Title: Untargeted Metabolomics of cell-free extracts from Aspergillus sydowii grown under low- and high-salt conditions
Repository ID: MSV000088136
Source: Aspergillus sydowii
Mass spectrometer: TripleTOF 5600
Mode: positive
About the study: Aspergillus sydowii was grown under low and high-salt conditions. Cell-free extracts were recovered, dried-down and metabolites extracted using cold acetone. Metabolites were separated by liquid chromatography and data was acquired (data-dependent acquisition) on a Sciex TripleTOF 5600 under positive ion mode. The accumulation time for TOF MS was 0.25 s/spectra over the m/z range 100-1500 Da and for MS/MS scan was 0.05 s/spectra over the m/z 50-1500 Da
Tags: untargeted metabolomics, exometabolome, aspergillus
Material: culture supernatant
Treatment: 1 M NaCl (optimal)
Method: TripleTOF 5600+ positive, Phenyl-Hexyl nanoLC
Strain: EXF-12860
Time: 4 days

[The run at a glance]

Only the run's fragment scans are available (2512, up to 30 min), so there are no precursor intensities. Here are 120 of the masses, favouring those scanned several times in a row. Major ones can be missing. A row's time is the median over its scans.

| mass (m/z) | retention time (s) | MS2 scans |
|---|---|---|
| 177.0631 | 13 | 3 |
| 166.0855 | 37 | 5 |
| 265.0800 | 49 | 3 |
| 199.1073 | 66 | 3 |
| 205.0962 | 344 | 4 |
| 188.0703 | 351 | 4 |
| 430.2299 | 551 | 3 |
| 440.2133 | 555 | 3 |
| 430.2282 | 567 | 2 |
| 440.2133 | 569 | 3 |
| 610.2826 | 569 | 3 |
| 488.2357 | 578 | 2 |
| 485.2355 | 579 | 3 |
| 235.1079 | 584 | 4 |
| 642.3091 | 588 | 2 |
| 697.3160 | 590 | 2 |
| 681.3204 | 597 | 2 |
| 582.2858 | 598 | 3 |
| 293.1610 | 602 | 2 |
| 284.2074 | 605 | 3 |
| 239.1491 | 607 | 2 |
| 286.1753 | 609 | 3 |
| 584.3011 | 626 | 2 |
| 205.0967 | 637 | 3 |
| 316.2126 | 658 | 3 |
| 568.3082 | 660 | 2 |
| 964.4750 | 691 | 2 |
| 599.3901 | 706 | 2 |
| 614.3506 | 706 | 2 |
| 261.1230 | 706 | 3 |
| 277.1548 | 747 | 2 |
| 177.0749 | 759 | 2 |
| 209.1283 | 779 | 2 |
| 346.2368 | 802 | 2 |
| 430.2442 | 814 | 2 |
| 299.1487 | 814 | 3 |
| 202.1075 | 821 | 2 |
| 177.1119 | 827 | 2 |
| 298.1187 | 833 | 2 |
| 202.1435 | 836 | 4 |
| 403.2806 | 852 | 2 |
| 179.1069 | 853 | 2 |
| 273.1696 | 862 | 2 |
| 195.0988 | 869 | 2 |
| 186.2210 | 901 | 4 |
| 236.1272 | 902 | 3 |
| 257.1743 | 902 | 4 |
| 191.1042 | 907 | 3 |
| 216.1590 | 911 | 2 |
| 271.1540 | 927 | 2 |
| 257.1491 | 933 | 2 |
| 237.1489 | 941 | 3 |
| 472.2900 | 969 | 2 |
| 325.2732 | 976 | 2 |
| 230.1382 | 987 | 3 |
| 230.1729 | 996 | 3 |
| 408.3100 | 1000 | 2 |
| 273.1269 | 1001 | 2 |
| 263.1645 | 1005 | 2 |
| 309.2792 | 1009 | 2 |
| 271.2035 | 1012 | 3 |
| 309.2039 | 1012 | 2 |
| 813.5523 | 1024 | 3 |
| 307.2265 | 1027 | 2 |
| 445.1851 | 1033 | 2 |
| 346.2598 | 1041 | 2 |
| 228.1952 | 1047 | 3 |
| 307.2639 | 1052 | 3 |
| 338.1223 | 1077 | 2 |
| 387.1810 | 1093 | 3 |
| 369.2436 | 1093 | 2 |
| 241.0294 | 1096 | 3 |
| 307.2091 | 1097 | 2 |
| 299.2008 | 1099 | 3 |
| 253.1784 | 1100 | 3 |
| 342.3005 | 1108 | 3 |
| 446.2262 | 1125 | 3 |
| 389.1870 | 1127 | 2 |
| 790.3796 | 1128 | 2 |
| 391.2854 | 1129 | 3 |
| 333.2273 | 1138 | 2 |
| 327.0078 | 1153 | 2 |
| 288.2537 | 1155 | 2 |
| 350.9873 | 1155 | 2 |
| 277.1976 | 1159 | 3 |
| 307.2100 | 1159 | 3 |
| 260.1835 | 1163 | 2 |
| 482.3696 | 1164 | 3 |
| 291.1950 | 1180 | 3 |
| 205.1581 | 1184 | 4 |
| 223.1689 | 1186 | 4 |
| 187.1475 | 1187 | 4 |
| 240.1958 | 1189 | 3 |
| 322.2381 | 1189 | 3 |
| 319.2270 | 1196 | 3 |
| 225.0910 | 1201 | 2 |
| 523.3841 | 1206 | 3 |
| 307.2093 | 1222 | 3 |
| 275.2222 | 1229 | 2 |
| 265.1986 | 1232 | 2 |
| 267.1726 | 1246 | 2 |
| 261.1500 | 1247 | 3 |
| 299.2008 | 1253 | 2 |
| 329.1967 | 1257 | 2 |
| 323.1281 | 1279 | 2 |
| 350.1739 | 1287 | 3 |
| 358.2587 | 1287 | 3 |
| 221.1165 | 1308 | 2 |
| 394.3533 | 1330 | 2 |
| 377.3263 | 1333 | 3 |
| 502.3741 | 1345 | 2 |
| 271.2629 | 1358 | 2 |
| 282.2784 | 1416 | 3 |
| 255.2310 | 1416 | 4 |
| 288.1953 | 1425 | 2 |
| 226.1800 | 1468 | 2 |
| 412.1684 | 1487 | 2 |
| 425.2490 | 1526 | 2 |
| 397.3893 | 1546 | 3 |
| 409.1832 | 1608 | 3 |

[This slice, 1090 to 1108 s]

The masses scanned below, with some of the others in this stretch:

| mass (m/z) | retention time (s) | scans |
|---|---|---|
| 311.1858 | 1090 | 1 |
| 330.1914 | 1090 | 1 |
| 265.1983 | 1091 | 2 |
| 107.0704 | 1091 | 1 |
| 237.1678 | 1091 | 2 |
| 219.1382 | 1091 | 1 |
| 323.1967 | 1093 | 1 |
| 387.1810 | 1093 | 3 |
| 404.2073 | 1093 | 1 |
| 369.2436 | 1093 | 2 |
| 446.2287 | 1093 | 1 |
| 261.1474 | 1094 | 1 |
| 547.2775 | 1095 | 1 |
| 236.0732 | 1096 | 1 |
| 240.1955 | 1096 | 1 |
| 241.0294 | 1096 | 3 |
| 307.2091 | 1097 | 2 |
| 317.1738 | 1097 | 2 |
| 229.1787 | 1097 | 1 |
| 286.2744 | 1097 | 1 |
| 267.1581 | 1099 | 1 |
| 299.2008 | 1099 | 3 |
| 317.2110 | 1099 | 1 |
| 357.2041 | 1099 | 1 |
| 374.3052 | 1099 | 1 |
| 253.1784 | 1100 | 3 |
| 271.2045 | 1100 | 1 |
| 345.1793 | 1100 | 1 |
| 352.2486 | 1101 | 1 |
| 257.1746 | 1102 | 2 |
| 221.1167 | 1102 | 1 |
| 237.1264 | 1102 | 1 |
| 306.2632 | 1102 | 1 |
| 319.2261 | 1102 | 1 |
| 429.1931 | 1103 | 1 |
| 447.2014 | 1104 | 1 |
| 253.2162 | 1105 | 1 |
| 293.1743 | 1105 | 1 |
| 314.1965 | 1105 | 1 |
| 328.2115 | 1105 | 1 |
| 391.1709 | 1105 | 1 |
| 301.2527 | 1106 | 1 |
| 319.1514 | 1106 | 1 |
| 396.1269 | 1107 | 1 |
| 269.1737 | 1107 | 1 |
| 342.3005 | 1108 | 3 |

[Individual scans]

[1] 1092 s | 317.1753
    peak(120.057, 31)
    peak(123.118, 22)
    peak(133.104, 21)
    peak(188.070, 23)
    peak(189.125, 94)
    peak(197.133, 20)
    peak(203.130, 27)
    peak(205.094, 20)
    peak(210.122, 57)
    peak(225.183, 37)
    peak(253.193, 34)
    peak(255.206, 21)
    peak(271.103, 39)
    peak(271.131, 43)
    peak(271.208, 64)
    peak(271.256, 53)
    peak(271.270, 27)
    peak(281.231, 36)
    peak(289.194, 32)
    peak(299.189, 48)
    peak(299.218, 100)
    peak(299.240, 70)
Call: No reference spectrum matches. Formula: undetermined. By mass alone: 123.118 C9H15+.

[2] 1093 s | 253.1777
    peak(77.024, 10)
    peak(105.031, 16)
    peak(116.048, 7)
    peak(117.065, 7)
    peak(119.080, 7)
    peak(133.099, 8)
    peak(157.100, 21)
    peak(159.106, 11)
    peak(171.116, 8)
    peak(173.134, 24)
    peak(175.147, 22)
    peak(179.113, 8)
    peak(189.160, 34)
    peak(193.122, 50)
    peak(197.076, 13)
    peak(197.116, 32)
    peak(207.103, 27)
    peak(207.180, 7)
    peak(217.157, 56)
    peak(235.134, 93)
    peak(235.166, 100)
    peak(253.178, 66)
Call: Tentative composition C15H25O3+. A better scan would help confirm this.

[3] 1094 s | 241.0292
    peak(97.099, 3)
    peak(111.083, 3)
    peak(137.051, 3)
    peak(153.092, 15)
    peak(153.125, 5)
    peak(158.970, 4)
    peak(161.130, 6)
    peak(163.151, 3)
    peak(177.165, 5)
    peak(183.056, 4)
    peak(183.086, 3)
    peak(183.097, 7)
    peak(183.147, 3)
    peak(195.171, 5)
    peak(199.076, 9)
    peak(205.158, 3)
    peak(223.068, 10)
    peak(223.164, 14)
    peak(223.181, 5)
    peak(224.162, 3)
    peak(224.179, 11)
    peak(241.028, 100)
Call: The ion is C12H10NaO2S+. Another ion of the same compound would help confirm this.

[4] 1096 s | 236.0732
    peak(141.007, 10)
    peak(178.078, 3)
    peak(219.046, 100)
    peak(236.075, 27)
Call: [M+NH4]+ of C12H10O2S, probably Diphenylsulfone, O=S(=O)(c1ccccc1)c1ccccc1. A better scan would help confirm this.
Assigned peaks: 219.046 C12H11O2S+ (NH3 lost) | 236.075 C12H14NO2S+ precursor
Candidates for C12H10O2S [M+NH4]+, with the chance of each: Diphenylsulfone, O=S(=O)(c1ccccc1)c1ccccc1 76% | none of these 24%

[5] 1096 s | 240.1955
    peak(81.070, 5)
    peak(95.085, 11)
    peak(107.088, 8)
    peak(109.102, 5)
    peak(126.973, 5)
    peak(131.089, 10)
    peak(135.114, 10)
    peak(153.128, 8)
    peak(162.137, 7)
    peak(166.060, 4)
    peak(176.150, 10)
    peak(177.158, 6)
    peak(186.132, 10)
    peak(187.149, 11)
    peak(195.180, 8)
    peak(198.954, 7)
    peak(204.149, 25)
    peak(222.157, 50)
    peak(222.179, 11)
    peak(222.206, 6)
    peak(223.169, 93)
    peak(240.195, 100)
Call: The ion is C14H26NO2+. A better scan would help confirm this.

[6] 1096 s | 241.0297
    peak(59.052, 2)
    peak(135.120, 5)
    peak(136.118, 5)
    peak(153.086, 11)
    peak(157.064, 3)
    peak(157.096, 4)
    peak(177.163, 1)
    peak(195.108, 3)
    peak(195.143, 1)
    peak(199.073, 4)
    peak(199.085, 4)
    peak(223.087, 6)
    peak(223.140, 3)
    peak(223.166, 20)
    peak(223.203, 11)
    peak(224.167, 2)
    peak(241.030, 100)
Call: Appears at about the same time as scan 4, and the two masses fit one molecule, C12H10O2S, as [M+NH4]+ there and [M+Na]+ here. The ion is then C12H10NaO2S+.

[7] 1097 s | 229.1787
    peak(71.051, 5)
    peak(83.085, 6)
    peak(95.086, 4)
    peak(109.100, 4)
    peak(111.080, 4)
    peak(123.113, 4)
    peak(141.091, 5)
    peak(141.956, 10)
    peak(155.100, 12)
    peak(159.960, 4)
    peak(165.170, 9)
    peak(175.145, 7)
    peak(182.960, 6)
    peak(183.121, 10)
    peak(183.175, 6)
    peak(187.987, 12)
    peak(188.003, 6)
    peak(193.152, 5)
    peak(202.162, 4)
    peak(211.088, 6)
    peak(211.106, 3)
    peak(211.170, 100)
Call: Ion C13H25O3+, likely [M+H]+ of C13H24O3; structure open.
Assigned peaks: 83.085 C6H11+ | 95.086 C7H11+ | 109.100 C8H13+ | 111.080 C7H11O+ | 141.091 C8H13O2+ (C5H12O lost) | 183.175 C12H23O+ (CH2O2 lost) | 211.170 C13H23O2+ (H2O lost)

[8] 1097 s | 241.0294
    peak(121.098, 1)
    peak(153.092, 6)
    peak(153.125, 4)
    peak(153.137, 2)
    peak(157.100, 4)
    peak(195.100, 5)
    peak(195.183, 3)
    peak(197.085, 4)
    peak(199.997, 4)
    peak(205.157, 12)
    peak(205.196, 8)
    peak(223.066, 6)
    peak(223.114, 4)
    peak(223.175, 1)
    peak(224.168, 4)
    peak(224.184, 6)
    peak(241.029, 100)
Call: Appears at about the same time as scan 4, and together they fit one molecule, C12H10O2S, as [M+NH4]+ there and [M+Na]+ here. Going by this scan only: Tentative composition C17H5O2+. May be an in-source fragment.

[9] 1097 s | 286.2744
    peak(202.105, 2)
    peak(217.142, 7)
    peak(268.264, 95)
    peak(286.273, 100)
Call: Tentatively the lipid SPB 17:1;O2 (C17H35NO2, [M+H]+).
Assigned peaks: 268.264 C17H34NO+ (H2O lost) | 286.273 C17H36NO2+ precursor

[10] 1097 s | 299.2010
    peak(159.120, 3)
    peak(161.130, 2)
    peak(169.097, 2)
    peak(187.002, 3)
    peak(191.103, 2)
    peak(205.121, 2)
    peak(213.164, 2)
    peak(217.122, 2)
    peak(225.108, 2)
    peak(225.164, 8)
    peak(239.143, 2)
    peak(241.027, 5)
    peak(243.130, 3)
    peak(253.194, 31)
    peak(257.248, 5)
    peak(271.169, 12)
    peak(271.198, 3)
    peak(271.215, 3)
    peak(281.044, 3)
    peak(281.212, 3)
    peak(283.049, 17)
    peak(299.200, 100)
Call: The ion is C20H27O2+.
Assigned peaks: 205.121 C13H17O2+ (C7H10 lost) | 213.164 C16H21+ (C4H6O2 lost) | 217.122 C14H17O2+ (C6H10 lost) | 225.164 C17H21+ (C3H6O2 lost) | 239.143 C17H19O+ (C3H8O lost) | 253.194 C19H25+ (CH2O2 lost) | 271.169 C18H23O2+ (C2H4 lost) | 299.200 C20H27O2+ precursor

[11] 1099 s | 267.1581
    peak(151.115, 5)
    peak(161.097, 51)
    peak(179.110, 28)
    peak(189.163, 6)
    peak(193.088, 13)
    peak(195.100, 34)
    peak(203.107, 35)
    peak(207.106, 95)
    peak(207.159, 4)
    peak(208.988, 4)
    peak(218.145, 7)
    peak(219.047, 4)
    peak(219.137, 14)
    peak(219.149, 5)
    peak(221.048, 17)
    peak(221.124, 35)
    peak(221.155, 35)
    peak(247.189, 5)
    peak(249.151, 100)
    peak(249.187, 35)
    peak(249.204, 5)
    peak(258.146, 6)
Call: Ion C15H23O4+, likely [M+H]+ of C15H22O4; structure open.
Assigned peaks: 161.097 C11H13O+ | 189.163 C14H21+ (CH2O4 lost) | 193.088 C11H13O3+ (C4H10O lost) | 195.100 C11H15O3+ (C4H8O lost) | 203.107 C13H15O2+ | 219.137 C14H19O2+ (CH4O2 lost) | 221.155 C14H21O2+ (CH2O2 lost) | 249.151 C15H21O3+ (H2O lost)
Candidates for C15H22O4 [M+H]+, with the chance of each: isonordoperoxide, CC1CC(=O)C2=C1C(O)C1(C(C)C)CCC2(C)OO1 10% | none of these 90%

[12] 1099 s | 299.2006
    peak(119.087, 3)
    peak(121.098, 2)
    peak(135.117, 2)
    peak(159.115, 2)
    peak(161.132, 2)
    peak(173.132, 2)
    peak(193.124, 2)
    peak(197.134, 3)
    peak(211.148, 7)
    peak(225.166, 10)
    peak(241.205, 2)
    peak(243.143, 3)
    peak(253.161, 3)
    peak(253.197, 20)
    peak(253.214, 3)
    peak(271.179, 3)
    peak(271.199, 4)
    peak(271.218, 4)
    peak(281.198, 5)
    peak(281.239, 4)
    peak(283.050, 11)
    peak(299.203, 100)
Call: The ion is C20H27O2+.
Assigned peaks: 119.087 C9H11+ | 135.117 C10H15+ | 161.132 C12H17+ | 173.132 C13H17+ | 193.124 C12H17O2+ | 197.134 C15H17+ | 211.148 C16H19+ (C4H8O2 lost) | 225.166 C17H21+ (C3H6O2 lost) | 253.161 C18H21O+ (C2H6O lost) | 253.197 C19H25+ (CH2O2 lost) | 299.203 C20H27O2+ precursor

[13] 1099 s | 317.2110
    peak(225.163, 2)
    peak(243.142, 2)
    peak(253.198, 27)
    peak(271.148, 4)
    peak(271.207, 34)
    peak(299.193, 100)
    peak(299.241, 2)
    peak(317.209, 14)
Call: The ion is C20H29O3+.

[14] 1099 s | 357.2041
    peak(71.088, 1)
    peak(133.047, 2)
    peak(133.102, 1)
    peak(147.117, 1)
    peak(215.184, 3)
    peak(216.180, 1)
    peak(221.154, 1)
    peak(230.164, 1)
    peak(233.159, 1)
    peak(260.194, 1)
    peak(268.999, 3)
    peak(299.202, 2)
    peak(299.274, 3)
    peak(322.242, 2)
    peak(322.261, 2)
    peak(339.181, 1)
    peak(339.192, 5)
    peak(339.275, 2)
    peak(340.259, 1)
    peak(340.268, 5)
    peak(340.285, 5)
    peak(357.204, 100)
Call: The ion is C20H30NaO4+. Another ion of the same compound would help confirm this.

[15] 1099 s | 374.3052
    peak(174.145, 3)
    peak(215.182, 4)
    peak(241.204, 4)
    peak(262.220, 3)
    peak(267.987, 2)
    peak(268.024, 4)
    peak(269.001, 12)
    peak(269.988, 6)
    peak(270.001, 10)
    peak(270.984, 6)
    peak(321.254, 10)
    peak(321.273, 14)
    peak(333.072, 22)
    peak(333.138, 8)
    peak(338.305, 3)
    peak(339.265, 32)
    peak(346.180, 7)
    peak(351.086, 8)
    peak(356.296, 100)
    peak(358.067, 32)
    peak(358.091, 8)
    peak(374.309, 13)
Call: The ion is C24H40NO2+.

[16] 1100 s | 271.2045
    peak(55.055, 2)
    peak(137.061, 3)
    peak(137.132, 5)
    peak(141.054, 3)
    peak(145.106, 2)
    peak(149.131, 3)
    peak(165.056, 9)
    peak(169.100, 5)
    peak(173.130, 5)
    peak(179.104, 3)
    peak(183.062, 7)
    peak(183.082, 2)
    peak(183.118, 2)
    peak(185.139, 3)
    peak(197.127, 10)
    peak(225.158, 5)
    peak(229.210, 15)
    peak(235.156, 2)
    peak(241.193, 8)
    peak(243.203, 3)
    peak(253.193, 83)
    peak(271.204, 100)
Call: Tentative composition C19H27O+. May be an in-source fragment.
Assigned peaks: 137.132 C10H17+ | 149.131 C11H17+ | 169.100 C13H13+ | 253.193 C19H25+ (H2O lost) | 271.204 C19H27O+ precursor

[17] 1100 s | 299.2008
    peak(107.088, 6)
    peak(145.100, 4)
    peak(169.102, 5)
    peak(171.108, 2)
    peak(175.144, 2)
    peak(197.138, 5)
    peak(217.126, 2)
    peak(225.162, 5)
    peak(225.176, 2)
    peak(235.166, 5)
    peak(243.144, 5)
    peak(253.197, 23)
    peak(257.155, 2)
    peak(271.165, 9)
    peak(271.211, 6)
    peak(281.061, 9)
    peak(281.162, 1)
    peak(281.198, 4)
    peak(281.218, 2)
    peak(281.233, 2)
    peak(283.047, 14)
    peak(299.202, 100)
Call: The ion is C20H27O2+.

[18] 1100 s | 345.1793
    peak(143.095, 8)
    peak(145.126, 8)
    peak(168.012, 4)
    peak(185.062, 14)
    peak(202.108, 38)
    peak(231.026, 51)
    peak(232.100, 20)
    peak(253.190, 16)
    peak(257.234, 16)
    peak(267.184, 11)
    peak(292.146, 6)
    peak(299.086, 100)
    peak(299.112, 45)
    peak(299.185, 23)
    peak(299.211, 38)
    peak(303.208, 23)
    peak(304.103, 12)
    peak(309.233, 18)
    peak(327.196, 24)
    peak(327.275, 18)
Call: Tentative composition C17H26N2NaO4+. Another ion of the same compound would help confirm this.

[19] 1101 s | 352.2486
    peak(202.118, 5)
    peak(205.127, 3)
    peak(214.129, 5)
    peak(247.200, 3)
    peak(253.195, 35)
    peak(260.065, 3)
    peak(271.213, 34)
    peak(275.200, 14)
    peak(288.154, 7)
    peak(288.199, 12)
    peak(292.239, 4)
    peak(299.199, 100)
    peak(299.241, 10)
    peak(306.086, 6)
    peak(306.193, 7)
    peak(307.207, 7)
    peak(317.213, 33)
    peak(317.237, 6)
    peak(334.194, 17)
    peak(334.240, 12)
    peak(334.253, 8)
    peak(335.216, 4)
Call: Tentative composition C20H34NO4+.
Assigned peaks: 253.195 C19H25+ | 275.200 C18H27O2+ (C2H7NO2 lost) | 299.199 C20H27O2+ (2 H2O + NH3 lost) | 317.213 C20H29O3+ (H2O + NH3 lost) | 334.240 C20H32NO3+ (H2O lost)

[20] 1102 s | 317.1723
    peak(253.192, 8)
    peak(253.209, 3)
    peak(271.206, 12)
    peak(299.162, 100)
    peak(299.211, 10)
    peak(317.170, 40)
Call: Tentative composition C17H26NaO4+.
Assigned peaks: 299.162 C17H24NaO3+ (H2O lost) | 317.170 C17H26NaO4+ precursor
Candidates for C17H26O4 [M+Na]+, with the chance of each: 2-decyl-4,6-dihydroxybenzoic acid, CCCCCCCCCCc1cc(O)cc(O)c1C(=O)O 12% | CCCCCCCCCc1cc(OC)cc(O)c1C(=O)O (in silico) 8% | 4-decyl-2,3-dihydroxybenzoic acid, CCCCCCCCCCc1ccc(C(=O)O)c(O)c1O 7% | 2-hydroxy-6-(10-hydroxydecyl)benzoic acid, O=C(O)c1c(O)cccc1CCCCCCCCCCO 4% | 3-decyl-2,6-dihydroxybenzoic acid, CCCCCCCCCCc1ccc(O)c(C(=O)O)c1O 3% | none of these 66%

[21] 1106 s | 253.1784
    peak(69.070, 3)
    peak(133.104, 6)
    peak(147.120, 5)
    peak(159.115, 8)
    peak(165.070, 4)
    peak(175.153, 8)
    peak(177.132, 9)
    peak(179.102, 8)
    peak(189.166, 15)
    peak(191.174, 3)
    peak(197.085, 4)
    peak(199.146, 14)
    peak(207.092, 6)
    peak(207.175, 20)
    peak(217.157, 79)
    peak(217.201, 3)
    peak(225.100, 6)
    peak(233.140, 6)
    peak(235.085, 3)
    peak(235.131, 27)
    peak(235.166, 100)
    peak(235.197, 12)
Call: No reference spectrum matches. Formula: undetermined. Neutral losses: 2 H2O to 217.157, 3 H2O to 199.146.

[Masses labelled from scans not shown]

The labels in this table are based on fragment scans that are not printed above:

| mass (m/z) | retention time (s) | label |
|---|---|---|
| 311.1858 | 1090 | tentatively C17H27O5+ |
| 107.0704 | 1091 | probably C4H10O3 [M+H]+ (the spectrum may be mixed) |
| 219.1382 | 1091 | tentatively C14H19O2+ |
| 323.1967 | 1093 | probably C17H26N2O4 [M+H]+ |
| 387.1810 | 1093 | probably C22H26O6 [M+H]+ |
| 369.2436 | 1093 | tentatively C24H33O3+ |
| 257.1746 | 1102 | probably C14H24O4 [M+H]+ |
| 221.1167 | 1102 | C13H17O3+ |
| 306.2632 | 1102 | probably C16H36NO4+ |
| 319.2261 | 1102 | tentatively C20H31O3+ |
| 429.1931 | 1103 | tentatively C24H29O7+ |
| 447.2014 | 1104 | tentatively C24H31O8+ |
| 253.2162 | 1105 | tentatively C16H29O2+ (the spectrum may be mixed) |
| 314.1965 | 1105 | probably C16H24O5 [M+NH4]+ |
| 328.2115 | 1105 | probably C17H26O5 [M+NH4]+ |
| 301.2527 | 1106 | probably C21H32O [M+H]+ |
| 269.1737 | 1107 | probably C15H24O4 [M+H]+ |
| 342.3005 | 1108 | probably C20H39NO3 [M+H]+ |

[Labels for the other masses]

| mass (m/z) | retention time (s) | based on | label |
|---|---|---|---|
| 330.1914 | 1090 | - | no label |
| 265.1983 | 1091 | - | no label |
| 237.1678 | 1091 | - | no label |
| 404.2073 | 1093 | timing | probably [M+NH4]+ of the molecule that gives 387.1810 (C22H26O6) |
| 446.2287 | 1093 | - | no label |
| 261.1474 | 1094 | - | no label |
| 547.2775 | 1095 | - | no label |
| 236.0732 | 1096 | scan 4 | likely Diphenylsulfone, C12H10O2S [M+NH4]+, usually a lab contaminant |
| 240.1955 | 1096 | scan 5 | probably C14H26NO2+ |
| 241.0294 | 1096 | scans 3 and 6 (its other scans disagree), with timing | probably [M+Na]+ of the molecule that gives 236.0732 (likely Diphenylsulfone), usually a lab contaminant |
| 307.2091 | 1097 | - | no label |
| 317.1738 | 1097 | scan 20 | tentatively C17H26NaO4+ |
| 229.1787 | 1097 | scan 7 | probably C13H24O3 [M+H]+ |
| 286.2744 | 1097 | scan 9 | tentatively SPB 17:1;O2, C17H35NO2 [M+H]+ |
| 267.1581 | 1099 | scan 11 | probably C15H22O4 [M+H]+ |
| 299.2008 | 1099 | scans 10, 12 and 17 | C20H27O2+ |
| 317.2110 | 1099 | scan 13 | probably C20H29O3+ |
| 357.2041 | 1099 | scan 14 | probably C20H30NaO4+ |
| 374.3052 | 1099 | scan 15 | probably C24H40NO2+ |
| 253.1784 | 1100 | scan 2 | tentatively C15H25O3+ |
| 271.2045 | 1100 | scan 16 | tentatively C19H27O+ |
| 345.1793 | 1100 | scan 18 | tentatively C17H26N2NaO4+ |
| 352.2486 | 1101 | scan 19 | tentatively C20H34NO4+ |
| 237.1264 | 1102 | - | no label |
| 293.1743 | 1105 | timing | probably [M+H-H2O]+ of the molecule that gives 328.2115 (C17H26O5) |
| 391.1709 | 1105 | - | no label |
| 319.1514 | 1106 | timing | probably [M+Na]+ of the molecule that gives 314.1965 (C16H24O5) |
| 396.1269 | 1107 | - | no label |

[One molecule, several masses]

- At 1093 s, 2 masses probably come from one molecule, C22H26O6: 387.1810 [M+H]+ and 404.2073 [M+NH4]+.
- At 1096 s, 2 masses probably come from one molecule, likely Diphenylsulfone (C12H10O2S), usually a lab contaminant: 236.0732 [M+NH4]+ and 241.0294 [M+Na]+.
- At 1105 s, 2 masses probably come from one molecule, C16H24O5: 314.1965 [M+NH4]+ and 319.1514 [M+Na]+.
- At 1105 s, 2 masses probably come from one molecule, C17H26O5: 328.2115 [M+NH4]+ and 293.1743 [M+H-H2O]+.